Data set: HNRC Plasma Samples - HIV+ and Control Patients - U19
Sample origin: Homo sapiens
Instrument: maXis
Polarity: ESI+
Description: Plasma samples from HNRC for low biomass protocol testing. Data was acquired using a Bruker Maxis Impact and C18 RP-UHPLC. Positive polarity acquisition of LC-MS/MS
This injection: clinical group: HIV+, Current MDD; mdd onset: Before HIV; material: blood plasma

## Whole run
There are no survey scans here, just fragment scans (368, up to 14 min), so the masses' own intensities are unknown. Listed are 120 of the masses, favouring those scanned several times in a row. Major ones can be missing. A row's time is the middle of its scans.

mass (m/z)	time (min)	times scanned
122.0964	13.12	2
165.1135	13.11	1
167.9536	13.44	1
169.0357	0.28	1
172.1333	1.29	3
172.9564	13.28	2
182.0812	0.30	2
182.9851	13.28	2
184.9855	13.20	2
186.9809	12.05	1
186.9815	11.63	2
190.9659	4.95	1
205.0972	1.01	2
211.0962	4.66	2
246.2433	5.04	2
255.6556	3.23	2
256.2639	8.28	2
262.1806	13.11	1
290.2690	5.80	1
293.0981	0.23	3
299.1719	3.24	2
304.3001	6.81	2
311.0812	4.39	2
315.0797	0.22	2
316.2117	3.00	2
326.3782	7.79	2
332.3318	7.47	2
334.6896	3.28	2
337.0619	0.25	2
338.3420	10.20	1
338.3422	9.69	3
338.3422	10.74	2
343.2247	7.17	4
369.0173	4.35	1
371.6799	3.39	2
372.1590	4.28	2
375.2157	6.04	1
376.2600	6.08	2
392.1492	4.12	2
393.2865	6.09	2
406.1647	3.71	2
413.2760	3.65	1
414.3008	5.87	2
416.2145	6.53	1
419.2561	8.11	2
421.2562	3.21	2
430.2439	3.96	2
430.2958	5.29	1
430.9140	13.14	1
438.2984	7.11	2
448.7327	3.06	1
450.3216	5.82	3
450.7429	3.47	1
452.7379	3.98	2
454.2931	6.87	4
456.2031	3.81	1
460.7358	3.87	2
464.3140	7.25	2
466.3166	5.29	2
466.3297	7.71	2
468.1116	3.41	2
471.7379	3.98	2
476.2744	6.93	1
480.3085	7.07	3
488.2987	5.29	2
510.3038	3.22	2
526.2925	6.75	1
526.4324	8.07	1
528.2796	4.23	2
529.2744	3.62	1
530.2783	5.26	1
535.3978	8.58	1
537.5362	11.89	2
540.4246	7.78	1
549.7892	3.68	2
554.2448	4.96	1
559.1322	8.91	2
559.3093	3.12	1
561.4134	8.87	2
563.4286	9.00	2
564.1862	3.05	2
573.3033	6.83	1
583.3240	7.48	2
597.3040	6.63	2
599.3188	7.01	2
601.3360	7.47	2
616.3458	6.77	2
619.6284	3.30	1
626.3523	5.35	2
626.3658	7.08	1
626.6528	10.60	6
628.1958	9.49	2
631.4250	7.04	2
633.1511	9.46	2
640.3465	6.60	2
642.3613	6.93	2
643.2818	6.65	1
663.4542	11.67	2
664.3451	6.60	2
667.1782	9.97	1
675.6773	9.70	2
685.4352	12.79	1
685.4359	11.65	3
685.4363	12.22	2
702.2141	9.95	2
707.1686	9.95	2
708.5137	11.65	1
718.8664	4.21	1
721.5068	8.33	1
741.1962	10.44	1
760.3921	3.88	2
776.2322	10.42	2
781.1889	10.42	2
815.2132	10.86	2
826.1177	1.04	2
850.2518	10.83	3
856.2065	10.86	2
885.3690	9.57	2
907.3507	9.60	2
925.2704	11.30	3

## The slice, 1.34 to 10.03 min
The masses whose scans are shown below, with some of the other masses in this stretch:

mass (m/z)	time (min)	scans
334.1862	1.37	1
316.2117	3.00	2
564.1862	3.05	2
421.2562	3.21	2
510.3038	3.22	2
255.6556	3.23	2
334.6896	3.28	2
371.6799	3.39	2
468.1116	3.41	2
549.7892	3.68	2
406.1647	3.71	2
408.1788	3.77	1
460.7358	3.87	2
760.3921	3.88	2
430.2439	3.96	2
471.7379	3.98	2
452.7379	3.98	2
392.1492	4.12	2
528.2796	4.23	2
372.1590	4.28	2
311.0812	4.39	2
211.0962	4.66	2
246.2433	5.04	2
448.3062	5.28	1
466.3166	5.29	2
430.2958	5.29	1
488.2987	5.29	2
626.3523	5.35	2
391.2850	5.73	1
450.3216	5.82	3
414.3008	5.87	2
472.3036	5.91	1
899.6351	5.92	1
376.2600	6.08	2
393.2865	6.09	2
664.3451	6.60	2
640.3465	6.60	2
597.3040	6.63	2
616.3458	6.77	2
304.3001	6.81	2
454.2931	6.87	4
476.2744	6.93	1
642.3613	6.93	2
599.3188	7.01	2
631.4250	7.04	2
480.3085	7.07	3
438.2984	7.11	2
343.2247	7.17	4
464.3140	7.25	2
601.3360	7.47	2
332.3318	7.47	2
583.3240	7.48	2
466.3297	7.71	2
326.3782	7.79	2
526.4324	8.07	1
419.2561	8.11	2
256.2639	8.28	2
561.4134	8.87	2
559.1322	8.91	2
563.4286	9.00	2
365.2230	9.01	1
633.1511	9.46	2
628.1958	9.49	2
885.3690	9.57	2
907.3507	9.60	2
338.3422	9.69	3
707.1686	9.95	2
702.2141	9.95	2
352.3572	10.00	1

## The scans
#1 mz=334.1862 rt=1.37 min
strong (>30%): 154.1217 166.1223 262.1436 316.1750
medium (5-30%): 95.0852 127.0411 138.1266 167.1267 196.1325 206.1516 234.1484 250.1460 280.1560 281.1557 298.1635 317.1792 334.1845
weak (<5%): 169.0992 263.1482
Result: C15H28NO7+; most likely C15H27NO7 as [M+H]+. No structure assigned.
Peak formulas, by exact mass: 95.0852 C7H11+; 154.1217 C9H16NO+; 166.1223 C10H16NO+; 196.1325 C11H18NO2+; 234.1484 C14H20NO2+; 262.1436 C15H20NO3+; 316.1750 C15H26NO6+; 334.1845 C15H28NO7+ precursor

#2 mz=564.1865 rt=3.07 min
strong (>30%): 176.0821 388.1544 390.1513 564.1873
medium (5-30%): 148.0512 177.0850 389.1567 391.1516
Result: C25H31ClN5O8+; most likely C25H30ClN5O8 as [M+H]+. No structure assigned. Likely class: Diazinanes.
Peak formulas, by exact mass: 148.0512 C7H6N3O+; 176.0821 C9H10N3O+; 564.1873 C25H31ClN5O8+ precursor
Possible structures for C25H30ClN5O8 [M+H]+ (probability): O=C(O)C1OC(Oc2ccc(N3CCN(CCCn4nc5ccccn5c4=O)CC3)cc2Cl)C(O)C(O)C1O (in silico): 0.21; something else: 0.79

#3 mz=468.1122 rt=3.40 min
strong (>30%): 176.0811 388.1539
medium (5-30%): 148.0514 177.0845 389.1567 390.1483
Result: C19H23ClN5O5S+; most likely C19H22ClN5O5S as [M+H]+. No structure assigned. Likely class: Diazinanes.
Peak formulas, by exact mass: 176.0811 C9H10N3O+; 388.1539 C19H23ClN5O2+
Possible structures for C19H22ClN5O5S [M+H]+ (probability): O=c1n(CCCN2CCN(c3ccc(OS(=O)(=O)O)c(Cl)c3)CC2)nc2ccccn12 (in silico): 0.14; O=c1n(CCCN2CCN(c3ccc(Cl)c(OS(=O)(=O)O)c3)CC2)nc2ccccn12 (in silico): 0.08; something else: 0.78

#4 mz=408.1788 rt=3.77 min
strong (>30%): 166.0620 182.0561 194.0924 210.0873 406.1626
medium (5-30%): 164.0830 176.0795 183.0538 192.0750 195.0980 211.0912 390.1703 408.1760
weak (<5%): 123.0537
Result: C17H23FN7O4+ fits the precursor's mass; [M+H]+ of C17H22FN7O4. Structure not assigned.
Peak formulas, by exact mass: 164.0830 C5H11FN3O2+; 182.0561 C7H8N3O3+; 192.0750 C7H8N6O+•; 194.0924 C9H12N3O2+; 210.0873 C9H12N3O3+; 408.1760 C17H23FN7O4+ precursor

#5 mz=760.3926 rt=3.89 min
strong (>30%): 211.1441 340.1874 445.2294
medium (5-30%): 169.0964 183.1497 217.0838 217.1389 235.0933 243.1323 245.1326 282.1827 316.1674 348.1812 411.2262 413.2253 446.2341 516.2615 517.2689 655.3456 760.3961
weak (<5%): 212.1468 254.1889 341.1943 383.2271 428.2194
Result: C33H58N7O11S+; most likely C33H57N7O11S as [M+H]+. No structure assigned. Likely class: Polypeptides.
Peak formulas, by exact mass: 169.0964 C8H13N2O2+; 183.1497 C10H19N2O+; 211.1441 C11H19N2O2+; 217.0838 C9H9N6O+; 445.2294 C19H33N4O8+; 655.3456 C33H47N6O8+; 760.3961 C33H58N7O11S+ precursor

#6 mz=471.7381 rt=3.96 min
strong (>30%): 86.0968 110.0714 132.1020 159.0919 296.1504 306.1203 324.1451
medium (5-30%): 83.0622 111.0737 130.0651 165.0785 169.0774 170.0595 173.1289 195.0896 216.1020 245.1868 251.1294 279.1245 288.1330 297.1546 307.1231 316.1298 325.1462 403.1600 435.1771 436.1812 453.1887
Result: Low-mass fragments fit 173.1289 C8H17N2O2+, 159.0919 C10H11N2+, 132.1020 C6H14NO2+, 130.0651 C9H8N+, 110.0714 C5H8N3+, 86.0968 C5H12N+. Possible markers: 159.0919 (tryptophan immonium), 130.0651 (indole methylene), 110.0714 (histidine immonium).

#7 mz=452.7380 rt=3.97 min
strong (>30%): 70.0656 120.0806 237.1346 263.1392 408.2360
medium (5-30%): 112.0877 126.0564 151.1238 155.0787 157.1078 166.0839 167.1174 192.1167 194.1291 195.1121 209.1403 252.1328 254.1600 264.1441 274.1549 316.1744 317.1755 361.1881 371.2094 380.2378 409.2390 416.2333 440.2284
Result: Low-mass fragments fit 120.0806 C8H10N+, 70.0656 C4H8N+. Possible markers: 120.0806 (phenylalanine immonium), 70.0656 (proline immonium).

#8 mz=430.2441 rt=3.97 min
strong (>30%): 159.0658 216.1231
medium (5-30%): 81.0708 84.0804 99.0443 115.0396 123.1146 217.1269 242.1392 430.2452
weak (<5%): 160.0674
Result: Likely COC(=O)CCC(=O)OCCN1C(C)(C)CC(OC(=O)CCC(=O)OC)CC1(C)C (C21H35NO8, [M+H]+). Likely class: Carboxylic acids and derivatives.
Peak formulas, by exact mass: 81.0708 C6H9+; 84.0804 C5H10N+ tetrahydropyridinium (piperidine type); 99.0443 C5H7O2+; 115.0396 C5H7O3+; 159.0658 C7H11O4+; 216.1231 C10H18NO4+; 242.1392 C12H20NO4+; 430.2452 C21H36NO8+ precursor
Possible structures for C21H35NO8 [M+H]+ (probability): COC(=O)CCC(=O)OCCN1C(C)(C)CC(OC(=O)CCC(=O)OC)CC1(C)C: 0.78; something else: 0.22

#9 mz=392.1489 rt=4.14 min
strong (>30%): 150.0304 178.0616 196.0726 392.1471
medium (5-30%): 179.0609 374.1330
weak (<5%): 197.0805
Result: Candidate ion formulas, none certain: C15H26N3O7S+ 0.33.

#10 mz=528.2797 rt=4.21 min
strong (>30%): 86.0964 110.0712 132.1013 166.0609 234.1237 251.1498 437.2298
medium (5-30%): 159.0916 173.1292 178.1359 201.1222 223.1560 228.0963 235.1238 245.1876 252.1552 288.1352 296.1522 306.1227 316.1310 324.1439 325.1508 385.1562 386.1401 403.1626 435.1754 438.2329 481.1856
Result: Low-mass fragments fit 159.0916 C10H11N2+, 110.0712 C5H8N3+, 86.0964 C5H12N+. Possible markers: 159.0916 (tryptophan immonium), 110.0712 (histidine immonium), 86.0964 (leucine or isoleucine immonium).

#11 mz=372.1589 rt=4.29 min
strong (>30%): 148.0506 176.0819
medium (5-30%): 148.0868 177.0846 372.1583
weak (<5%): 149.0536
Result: [M+H]+, C19H22ClN5O, O=c1n(CCCN2CCN(c3cccc(Cl)c3)CC2)nc2ccccn12, Trazodone [level 2]. Belongs to Organoheterocyclic compounds / Diazinanes.
Peak formulas, by exact mass: 148.0506 C7H6N3O+; 148.0868 C8H10N3+; 176.0819 C9H10N3O+; 372.1583 C19H23ClN5O+ precursor

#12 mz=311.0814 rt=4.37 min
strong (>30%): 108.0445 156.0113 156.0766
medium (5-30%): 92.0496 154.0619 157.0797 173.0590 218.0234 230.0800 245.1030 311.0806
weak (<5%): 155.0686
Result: Likely Sulfadimethoxine, COc1cc(NS(=O)(=O)c2ccc(N)cc2)nc(OC)n1 (C12H14N4O4S, [M+H]+). Likely class: Benzene and substituted derivatives.
Peak formulas, by exact mass: 92.0496 C6H6N+; 108.0445 C6H6NO+; 154.0619 C6H8N3O2+; 156.0113 C6H6NO2S+; 156.0766 C6H10N3O2+; 218.0234 C6H8N3O4S+; 245.1030 C12H13N4O2+; 311.0806 C12H15N4O4S+ precursor
Possible structures for C12H14N4O4S [M+H]+ (probability): Sulfadimethoxine, COc1cc(NS(=O)(=O)c2ccc(N)cc2)nc(OC)n1: 0.79; sulphamoprine, COc1cc(OC)nc(NS(=O)(=O)c2ccc(N)cc2)n1: 0.09; Sulfadoxine, COc1ncnc(NS(=O)(=O)c2ccc(N)cc2)c1OC: 0.05; something else: 0.07

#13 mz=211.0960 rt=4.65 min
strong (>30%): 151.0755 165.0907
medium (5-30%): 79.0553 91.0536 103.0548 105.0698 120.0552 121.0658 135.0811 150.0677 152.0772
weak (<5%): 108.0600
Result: C11H15O4+; most likely C11H14O4 as [M+H]+. No structure assigned. Likely class: Phenylpropanoic acids.
Peak formulas, by exact mass: 91.0536 C7H7+; 103.0548 C8H7+; 105.0698 C8H9+; 121.0658 C8H9O+; 135.0811 C9H11O+; 151.0755 C9H11O2+; 165.0907 C10H13O2+
Possible structures for C11H14O4 [M+H]+ (probability): 3-(3,5-dimethoxyphenyl)propanoic acid, COc1cc(CCC(=O)O)cc(OC)c1: 0.26; COc1ccc(CCC(=O)O)cc1OC: 0.08; something else: 0.66

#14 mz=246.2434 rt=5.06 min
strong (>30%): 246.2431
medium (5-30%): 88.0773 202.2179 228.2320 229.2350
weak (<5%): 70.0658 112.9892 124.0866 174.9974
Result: Ion formula C14H32NO2+; adduct and structure open. A better scan would help confirm this.

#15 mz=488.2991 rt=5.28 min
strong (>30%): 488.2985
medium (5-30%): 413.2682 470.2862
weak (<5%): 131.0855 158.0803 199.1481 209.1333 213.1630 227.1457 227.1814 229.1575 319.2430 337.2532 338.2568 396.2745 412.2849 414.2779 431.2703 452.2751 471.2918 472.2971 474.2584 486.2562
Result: C26H43NO6, [M+Na]+: glycocholic acid or an isomer (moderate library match). C(NC(=O)CCC(C)C1CCC2C3C(O)CC4CC(O)CCC4(C)C3CC(O)C12C)C(=O)O.
Peak formulas, by exact mass: 158.0803 C7H12NO3+; 199.1481 C15H19+; 213.1630 C16H21+; 319.2430 C24H31+; 337.2532 C24H33O+; 412.2849 C26H38NO3+; 470.2862 C26H41NNaO5+; 488.2985 C26H43NNaO6+ precursor

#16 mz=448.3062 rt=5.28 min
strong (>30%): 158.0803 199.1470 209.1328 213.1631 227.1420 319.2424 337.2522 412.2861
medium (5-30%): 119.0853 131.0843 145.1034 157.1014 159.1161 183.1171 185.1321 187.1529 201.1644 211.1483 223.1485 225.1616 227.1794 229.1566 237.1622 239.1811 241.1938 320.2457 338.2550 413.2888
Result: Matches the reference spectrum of glycocholic acid. Formula C26H43NO6, ion [M+H-H2O]+, structure CC(CCC(=O)NCC(=O)O)C1CCC2C3C(O)CC4CC(O)CCC4(C)C3CC(O)C12C. Class: Lipids and lipid-like molecules / Steroids and steroid derivatives.
Peak formulas, by exact mass: 119.0853 C9H11+; 157.1014 C12H13+; 158.0803 C7H12NO3+; 159.1161 C12H15+; 183.1171 C14H15+; 185.1321 C14H17+; 201.1644 C15H21+; 209.1328 C16H17+; 211.1483 C16H19+; 213.1631 C16H21+; 223.1485 C17H19+; 227.1794 C17H23+; 319.2424 C24H31+; 337.2522 C24H33O+; 412.2861 C26H38NO3+

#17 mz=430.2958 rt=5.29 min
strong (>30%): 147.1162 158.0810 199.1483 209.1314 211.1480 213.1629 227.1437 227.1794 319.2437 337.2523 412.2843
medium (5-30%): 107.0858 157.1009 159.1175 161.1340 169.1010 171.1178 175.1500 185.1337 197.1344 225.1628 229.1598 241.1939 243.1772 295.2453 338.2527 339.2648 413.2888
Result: Elutes with scan 16, and together they fit one molecule, C26H43NO6, as [M+H-H2O]+ there and [M+H-2H2O]+ here. Putatively glycocholic acid (C26H43NO6, [M+H-2H2O]+): CC(CCC(=O)NCC(=O)O)C1CCC2C3C(O)CC4CC(O)CCC4(C)C3CC(O)C12C.
Peak formulas, by exact mass: 107.0858 C8H11+; 147.1162 C11H15+; 157.1009 C12H13+; 158.0810 C7H12NO3+; 159.1175 C12H15+; 171.1178 C13H15+; 199.1483 C15H19+; 211.1480 C16H19+; 213.1629 C16H21+; 227.1437 C16H19O+; 227.1794 C17H23+; 337.2523 C24H33O+; 412.2843 C26H38NO3+

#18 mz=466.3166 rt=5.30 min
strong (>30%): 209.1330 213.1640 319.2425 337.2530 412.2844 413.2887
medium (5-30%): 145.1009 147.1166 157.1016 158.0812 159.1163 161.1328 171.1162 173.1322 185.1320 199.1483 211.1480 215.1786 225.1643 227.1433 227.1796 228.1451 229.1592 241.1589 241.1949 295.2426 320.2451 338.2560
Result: Appears at about the same time as scan 16, and the two masses fit one molecule, C26H43NO6, as [M+H-H2O]+ there and [M+H]+ here. glycocholic acid, C26H43NO6, [M+H]+, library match (level 2). SMILES CC(CCC(=O)NCC(=O)O)C1CCC2C3C(O)CC4CC(O)CCC4(C)C3CC(O)C12C.
Peak formulas, by exact mass: 145.1009 C11H13+; 147.1166 C11H15+; 157.1016 C12H13+; 158.0812 C7H12NO3+; 159.1163 C12H15+; 161.1328 C12H17+; 171.1162 C13H15+; 173.1322 C13H17+; 185.1320 C14H17+; 199.1483 C15H19+; 209.1330 C16H17+; 211.1480 C16H19+; 213.1640 C16H21+; 225.1643 C17H21+; 227.1433 C16H19O+; 227.1796 C17H23+; 229.1592 C16H21O+; 241.1589 C17H21O+; 241.1949 C18H25+; 319.2425 C24H31+; 337.2530 C24H33O+; 412.2844 C26H38NO3+

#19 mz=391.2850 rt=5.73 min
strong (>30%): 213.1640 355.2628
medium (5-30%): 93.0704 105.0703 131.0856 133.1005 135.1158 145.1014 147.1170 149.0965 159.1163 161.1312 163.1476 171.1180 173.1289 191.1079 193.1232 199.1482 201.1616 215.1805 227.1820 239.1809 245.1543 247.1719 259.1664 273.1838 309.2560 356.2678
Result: C24H39O4+; most likely C24H40O5 as [M+H-H2O]+. No structure assigned.
Peak formulas, by exact mass: 93.0704 C7H9+; 105.0703 C8H9+; 131.0856 C10H11+; 133.1005 C10H13+; 145.1014 C11H13+; 147.1170 C11H15+; 149.0965 C10H13O+; 159.1163 C12H15+; 163.1476 C12H19+; 193.1232 C12H17O2+; 199.1482 C15H19+; 213.1640 C16H21+; 245.1543 C16H21O2+; 355.2628 C24H35O2+
Possible structures (probability): 3alpha,12alpha-Dihydroxy-5beta-chol-8-en-24-oic Acid, CC(CCC(=O)O)C1CCC2C3=C(CC(O)C21C)C1(C)CCC(O)CC1CC3 as [M+H]+: 0.16; cholic acid, CC(CCC(=O)O)C1CCC2C3C(O)CC4CC(O)CCC4(C)C3CC(O)C12C as [M+H-H2O]+: 0.10; avicholic acid, CC(CCC(=O)O)C1C(O)CC2C3C(O)CC4CC(O)CCC4(C)C3CCC21C as [M+H-H2O]+: 0.03; something else: 0.71

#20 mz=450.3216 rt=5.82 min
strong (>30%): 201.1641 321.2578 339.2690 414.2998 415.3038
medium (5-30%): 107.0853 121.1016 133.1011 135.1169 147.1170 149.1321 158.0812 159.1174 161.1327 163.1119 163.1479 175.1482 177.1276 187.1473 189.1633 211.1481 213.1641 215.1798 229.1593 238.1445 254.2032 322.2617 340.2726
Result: [M+H]+, C26H43NO5, CC(CCC(=O)NCC(=O)O)C1CCC2C3C(O)CC4CC(O)CCC4(C)C3CCC12C, Glycoursodeoxycholic acid [level 2] The isomer glycodeoxycholic acid (CC(CCC(=O)NCC(=O)O)C1CCC2C3CCC4CC(O)CCC4(C)C3CC(O)C12C) fits about as well.
Peak formulas, by exact mass: 107.0853 C8H11+; 121.1016 C9H13+; 133.1011 C10H13+; 135.1169 C10H15+; 147.1170 C11H15+; 149.1321 C11H17+; 158.0812 C7H12NO3+; 159.1174 C12H15+; 161.1327 C12H17+; 163.1119 C11H15O+; 163.1479 C12H19+; 175.1482 C13H19+; 177.1276 C12H17O+; 187.1473 C14H19+; 189.1633 C14H21+; 201.1641 C15H21+; 211.1481 C16H19+; 213.1641 C16H21+; 215.1798 C16H23+; 229.1593 C16H21O+; 238.1445 C13H20NO3+; 321.2578 C24H33+; 339.2690 C24H35O+; 414.2998 C26H40NO3+

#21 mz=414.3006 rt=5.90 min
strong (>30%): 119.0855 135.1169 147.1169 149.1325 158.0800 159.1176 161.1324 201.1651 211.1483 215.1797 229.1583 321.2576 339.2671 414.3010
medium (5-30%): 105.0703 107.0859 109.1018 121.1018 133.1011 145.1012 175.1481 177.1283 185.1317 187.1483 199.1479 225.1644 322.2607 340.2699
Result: Appears at about the same time as scan 20, and together they fit one molecule, C26H43NO5, as [M+H]+ there and [M+H-2H2O]+ here. So this ion is probably C26H40NO3+.
Peak formulas, by exact mass: 105.0703 C8H9+; 107.0859 C8H11+; 109.1018 C8H13+; 119.0855 C9H11+; 121.1018 C9H13+; 133.1011 C10H13+; 135.1169 C10H15+; 145.1012 C11H13+; 147.1169 C11H15+; 149.1325 C11H17+; 159.1176 C12H15+; 161.1324 C12H17+; 175.1481 C13H19+; 177.1283 C12H17O+; 185.1317 C14H17+; 187.1483 C14H19+; 199.1479 C15H19+; 211.1483 C16H19+; 215.1797 C16H23+; 225.1644 C17H21+; 229.1583 C16H21O+; 321.2576 C24H33+; 339.2671 C24H35O+; 414.3010 C26H40NO3+ precursor

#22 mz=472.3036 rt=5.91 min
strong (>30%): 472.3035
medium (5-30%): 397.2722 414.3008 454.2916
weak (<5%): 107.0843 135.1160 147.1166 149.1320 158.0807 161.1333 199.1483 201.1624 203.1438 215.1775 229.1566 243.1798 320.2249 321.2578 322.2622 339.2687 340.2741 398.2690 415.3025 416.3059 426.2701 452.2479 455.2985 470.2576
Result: [M+Na]+ of C26H43NO5; best candidate, uncertain: glycodeoxycholic acid, CC(CCC(=O)NCC(=O)O)C1CCC2C3CCC4CC(O)CCC4(C)C3CC(O)C12C. Likely class: Steroids and steroid derivatives.
Peak formulas, by exact mass: 135.1160 C10H15+; 147.1166 C11H15+; 149.1320 C11H17+; 158.0807 C7H12NO3+; 161.1333 C12H17+; 199.1483 C15H19+; 203.1438 C14H19O+; 229.1566 C14H22NaO+; 321.2578 C24H33+; 339.2687 C24H35O+; 397.2722 C24H38NaO3+; 398.2690 C25H36NO3+; 414.3008 C26H40NO3+; 454.2916 C26H41NNaO4+; 472.3035 C26H43NNaO5+ precursor
Possible structures for C26H43NO5 [M+Na]+ (probability): glycodeoxycholic acid, CC(CCC(=O)NCC(=O)O)C1CCC2C3CCC4CC(O)CCC4(C)C3CC(O)C12C: 0.62; CC(CCC(=O)NCC(=O)O)C1CCC2C3C(O)CC4CCCCC4(C)C3CC(O)C12C (in silico): 0.03; something else: 0.35

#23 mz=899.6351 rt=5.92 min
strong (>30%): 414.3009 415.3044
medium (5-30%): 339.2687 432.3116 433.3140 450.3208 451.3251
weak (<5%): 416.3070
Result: Appears at about the same time as scan 22, and together they fit one molecule, C26H43NO5, as [M+Na]+ there and [2M+H]+ here. So this ion is probably C52H87N2O10+.
Peak formulas, by exact mass: 339.2687 C24H35O+; 414.3009 C26H40NO3+; 432.3116 C26H42NO4+; 450.3208 C26H44NO5+

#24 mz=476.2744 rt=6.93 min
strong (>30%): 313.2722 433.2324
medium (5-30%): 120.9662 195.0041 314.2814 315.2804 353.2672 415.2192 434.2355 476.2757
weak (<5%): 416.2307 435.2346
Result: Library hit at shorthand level: LPE 16:0 | C21H44NO7P | [M+Na]+. Compound class: lysophosphatidylethanolamine.
Peak formulas, by exact mass: 353.2672 C19H38NaO4+; 433.2324 C19H39NaO7P+; 476.2757 C21H44NNaO7P+ precursor

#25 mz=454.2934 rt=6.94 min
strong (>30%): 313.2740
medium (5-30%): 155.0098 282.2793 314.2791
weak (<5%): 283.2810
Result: Appears at about the same time as scan 24, and together they fit one molecule, C21H44NO7P, as [M+Na]+ there and [M+H]+ here. LPE 16:0, C21H44NO7P, [M+H]+; lysophosphatidylethanolamine by its class-specific fragments.
Peak formulas, by exact mass: 155.0098 C3H8O5P+; 282.2793 C18H36NO+; 313.2740 C19H37O3+

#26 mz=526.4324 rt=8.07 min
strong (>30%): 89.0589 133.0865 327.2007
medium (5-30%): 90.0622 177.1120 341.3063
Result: C27H60NO8+; most likely C27H56O8 as [M+NH4]+. No structure assigned.
Peak formulas, by exact mass: 327.2007 C14H31O8+
Possible structures for C27H56O8 [M+NH4]+ (probability): CCCCCCCCCCCCCOCCOCCOCCOCCOCCOCCOCCO: 0.19; CCCCCCCCCCCC(C)OCCOCCOCCOCCOCCOCCOCCO (in silico): 0.10; something else: 0.71

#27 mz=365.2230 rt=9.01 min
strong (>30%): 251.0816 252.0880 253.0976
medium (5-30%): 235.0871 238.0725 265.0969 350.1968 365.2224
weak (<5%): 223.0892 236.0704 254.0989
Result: C23H29N2O2+; most likely C23H28N2O2 as [M+H]+. No structure assigned. Likely class: Anthracenes.
Peak formulas, by exact mass: 235.0871 C15H11N2O+; 236.0704 C15H10NO2+; 251.0816 C15H11N2O2+; 253.0976 C15H13N2O2+; 265.0969 C16H13N2O2+; 365.2224 C23H29N2O2+ precursor
Possible structures for C23H28N2O2 [M+H]+ (probability): 1-(methylamino)-4-(octylamino)anthracene-9,10-dione, CCCCCCCCNc1ccc(NC)c2c1C(=O)c1ccccc1C2=O: 0.47; 1-(2-ethylhexylamino)-4-(methylamino)anthracene-9,10-dione, CCCCC(CC)CNc1ccc(NC)c2c1C(=O)c1ccccc1C2=O: 0.18; something else: 0.35

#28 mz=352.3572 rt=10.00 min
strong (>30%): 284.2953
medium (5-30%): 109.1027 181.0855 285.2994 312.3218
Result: Ion formula C23H46NO+; adduct and structure open.
Peak formulas, by exact mass: 284.2953 C18H38NO+

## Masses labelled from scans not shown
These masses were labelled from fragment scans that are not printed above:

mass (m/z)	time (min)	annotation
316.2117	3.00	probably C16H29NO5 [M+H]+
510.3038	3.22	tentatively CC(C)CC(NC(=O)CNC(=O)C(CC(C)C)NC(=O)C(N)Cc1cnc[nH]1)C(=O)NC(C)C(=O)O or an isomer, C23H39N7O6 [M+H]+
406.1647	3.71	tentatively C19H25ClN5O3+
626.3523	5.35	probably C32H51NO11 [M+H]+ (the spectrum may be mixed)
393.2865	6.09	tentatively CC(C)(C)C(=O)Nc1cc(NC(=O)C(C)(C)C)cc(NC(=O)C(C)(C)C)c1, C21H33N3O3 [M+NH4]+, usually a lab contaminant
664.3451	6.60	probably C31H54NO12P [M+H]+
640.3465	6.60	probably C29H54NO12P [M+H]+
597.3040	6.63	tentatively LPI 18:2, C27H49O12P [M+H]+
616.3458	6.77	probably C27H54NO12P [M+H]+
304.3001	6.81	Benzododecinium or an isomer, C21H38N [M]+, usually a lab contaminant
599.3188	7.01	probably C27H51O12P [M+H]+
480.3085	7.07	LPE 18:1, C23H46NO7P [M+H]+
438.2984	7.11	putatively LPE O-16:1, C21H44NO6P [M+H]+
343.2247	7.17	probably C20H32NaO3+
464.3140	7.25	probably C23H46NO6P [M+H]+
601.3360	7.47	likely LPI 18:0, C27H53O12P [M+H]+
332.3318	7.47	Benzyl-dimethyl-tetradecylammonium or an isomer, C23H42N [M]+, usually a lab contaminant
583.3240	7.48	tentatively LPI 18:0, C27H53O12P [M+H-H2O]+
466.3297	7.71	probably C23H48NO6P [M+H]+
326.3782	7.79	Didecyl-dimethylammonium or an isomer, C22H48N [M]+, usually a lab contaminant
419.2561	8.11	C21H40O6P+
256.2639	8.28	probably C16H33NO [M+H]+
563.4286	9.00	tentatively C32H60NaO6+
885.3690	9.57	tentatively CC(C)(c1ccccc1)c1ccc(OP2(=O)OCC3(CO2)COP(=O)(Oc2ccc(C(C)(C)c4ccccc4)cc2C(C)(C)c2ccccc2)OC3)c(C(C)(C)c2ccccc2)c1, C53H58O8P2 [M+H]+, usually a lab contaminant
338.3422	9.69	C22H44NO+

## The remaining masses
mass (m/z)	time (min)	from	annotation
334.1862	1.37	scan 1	probably C15H27NO7 [M+H]+
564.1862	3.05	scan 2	probably C25H30ClN5O8 [M+H]+
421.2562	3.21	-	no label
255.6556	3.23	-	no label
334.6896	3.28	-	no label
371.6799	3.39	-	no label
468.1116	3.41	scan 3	probably C19H22ClN5O5S [M+H]+
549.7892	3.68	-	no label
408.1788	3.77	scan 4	probably C17H22FN7O4 [M+H]+
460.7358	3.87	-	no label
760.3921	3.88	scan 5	probably C33H57N7O11S [M+H]+
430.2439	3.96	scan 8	likely COC(=O)CCC(=O)OCCN1C(C)(C)CC(OC(=O)CCC(=O)OC)CC1(C)C, C21H35NO8 [M+H]+, usually a lab contaminant
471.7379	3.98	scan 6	no label
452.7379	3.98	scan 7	no label
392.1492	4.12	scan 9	no label
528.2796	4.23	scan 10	no label
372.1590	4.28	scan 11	putatively Trazodone, C19H22ClN5O [M+H]+
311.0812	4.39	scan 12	likely Sulfadimethoxine, C12H14N4O4S [M+H]+, often an added standard
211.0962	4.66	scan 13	probably C11H14O4 [M+H]+
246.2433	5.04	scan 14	probably C14H32NO2+
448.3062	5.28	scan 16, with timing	probably [M+H-H2O]+ of the molecule that gives 466.3166 (putatively glycocholic acid)
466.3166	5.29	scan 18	putatively glycocholic acid, C26H43NO6 [M+H]+
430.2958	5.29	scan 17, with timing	probably [M+H-2H2O]+ of the molecule that gives 466.3166 (putatively glycocholic acid)
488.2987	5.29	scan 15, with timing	probably [M+Na]+ of the molecule that gives 466.3166 (putatively glycocholic acid)
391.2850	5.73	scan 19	probably C24H40O5 [M+H-H2O]+
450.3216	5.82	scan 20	putatively Glycoursodeoxycholic acid or an isomer, C26H43NO5 [M+H]+
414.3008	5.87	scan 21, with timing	probably [M+H-2H2O]+ of the molecule that gives 450.3216 (putatively Glycoursodeoxycholic acid or an isomer)
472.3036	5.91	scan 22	tentatively glycodeoxycholic acid, C26H43NO5 [M+Na]+
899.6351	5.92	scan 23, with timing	probably [2M+H]+ of the molecule that gives 472.3036 (tentatively glycodeoxycholic acid)
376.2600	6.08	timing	probably [M+H]+ of the molecule that gives 393.2865 (C21H33N3O3), usually a lab contaminant
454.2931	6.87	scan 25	LPE 16:0, C21H44NO7P [M+H]+
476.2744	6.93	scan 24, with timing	probably [M+Na]+ of the molecule that gives 454.2931 (LPE 16:0)
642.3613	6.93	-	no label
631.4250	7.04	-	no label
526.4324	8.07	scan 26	probably C27H56O8 [M+NH4]+
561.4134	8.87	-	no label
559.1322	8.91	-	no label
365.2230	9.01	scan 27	probably C23H28N2O2 [M+H]+
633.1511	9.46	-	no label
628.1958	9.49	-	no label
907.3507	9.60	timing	probably [M+Na]+ of the molecule that gives 885.3690 (C53H58O8P2), usually a lab contaminant
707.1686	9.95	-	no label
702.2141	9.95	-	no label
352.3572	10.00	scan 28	C23H46NO+

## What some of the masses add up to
- At 5.29 min, 4 masses probably come from one molecule, putatively glycocholic acid (C26H43NO6): 466.3166 [M+H]+, 488.2987 [M+Na]+, 448.3062 [M+H-H2O]+ and 430.2958 [M+H-2H2O]+.
- At 5.82 min, 2 masses probably come from one molecule, putatively Glycoursodeoxycholic acid or an isomer (C26H43NO5): 450.3216 [M+H]+ and 414.3008 [M+H-2H2O]+.
- At 5.91 min, 2 masses probably come from one molecule, tentatively glycodeoxycholic acid (C26H43NO5): 472.3036 [M+Na]+ and 899.6351 [2M+H]+.
- At 6.09 min, 2 masses probably come from one molecule, tentatively CC(C)(C)C(=O)Nc1cc(NC(=O)C(C)(C)C)cc(NC(=O)C(C)(C)C)c1 (C21H33N3O3), usually a lab contaminant: 393.2865 [M+NH4]+ and 376.2600 [M+H]+.
- At 6.87 min, 2 masses probably come from one molecule, LPE 16:0 (C21H44NO7P): 454.2931 [M+H]+ and 476.2744 [M+Na]+.
- At 9.57 min, 2 masses probably come from one molecule, tentatively CC(C)(c1ccccc1)c1ccc(OP2(=O)OCC3(CO2)COP(=O)(Oc2ccc(C(C)(C)c4ccccc4)cc2C(C)(C)c2ccccc2)OC3)c(C(C)(C)c2ccccc2)c1 (C53H58O8P2), usually a lab contaminant: 885.3690 [M+H]+ and 907.3507 [M+Na]+.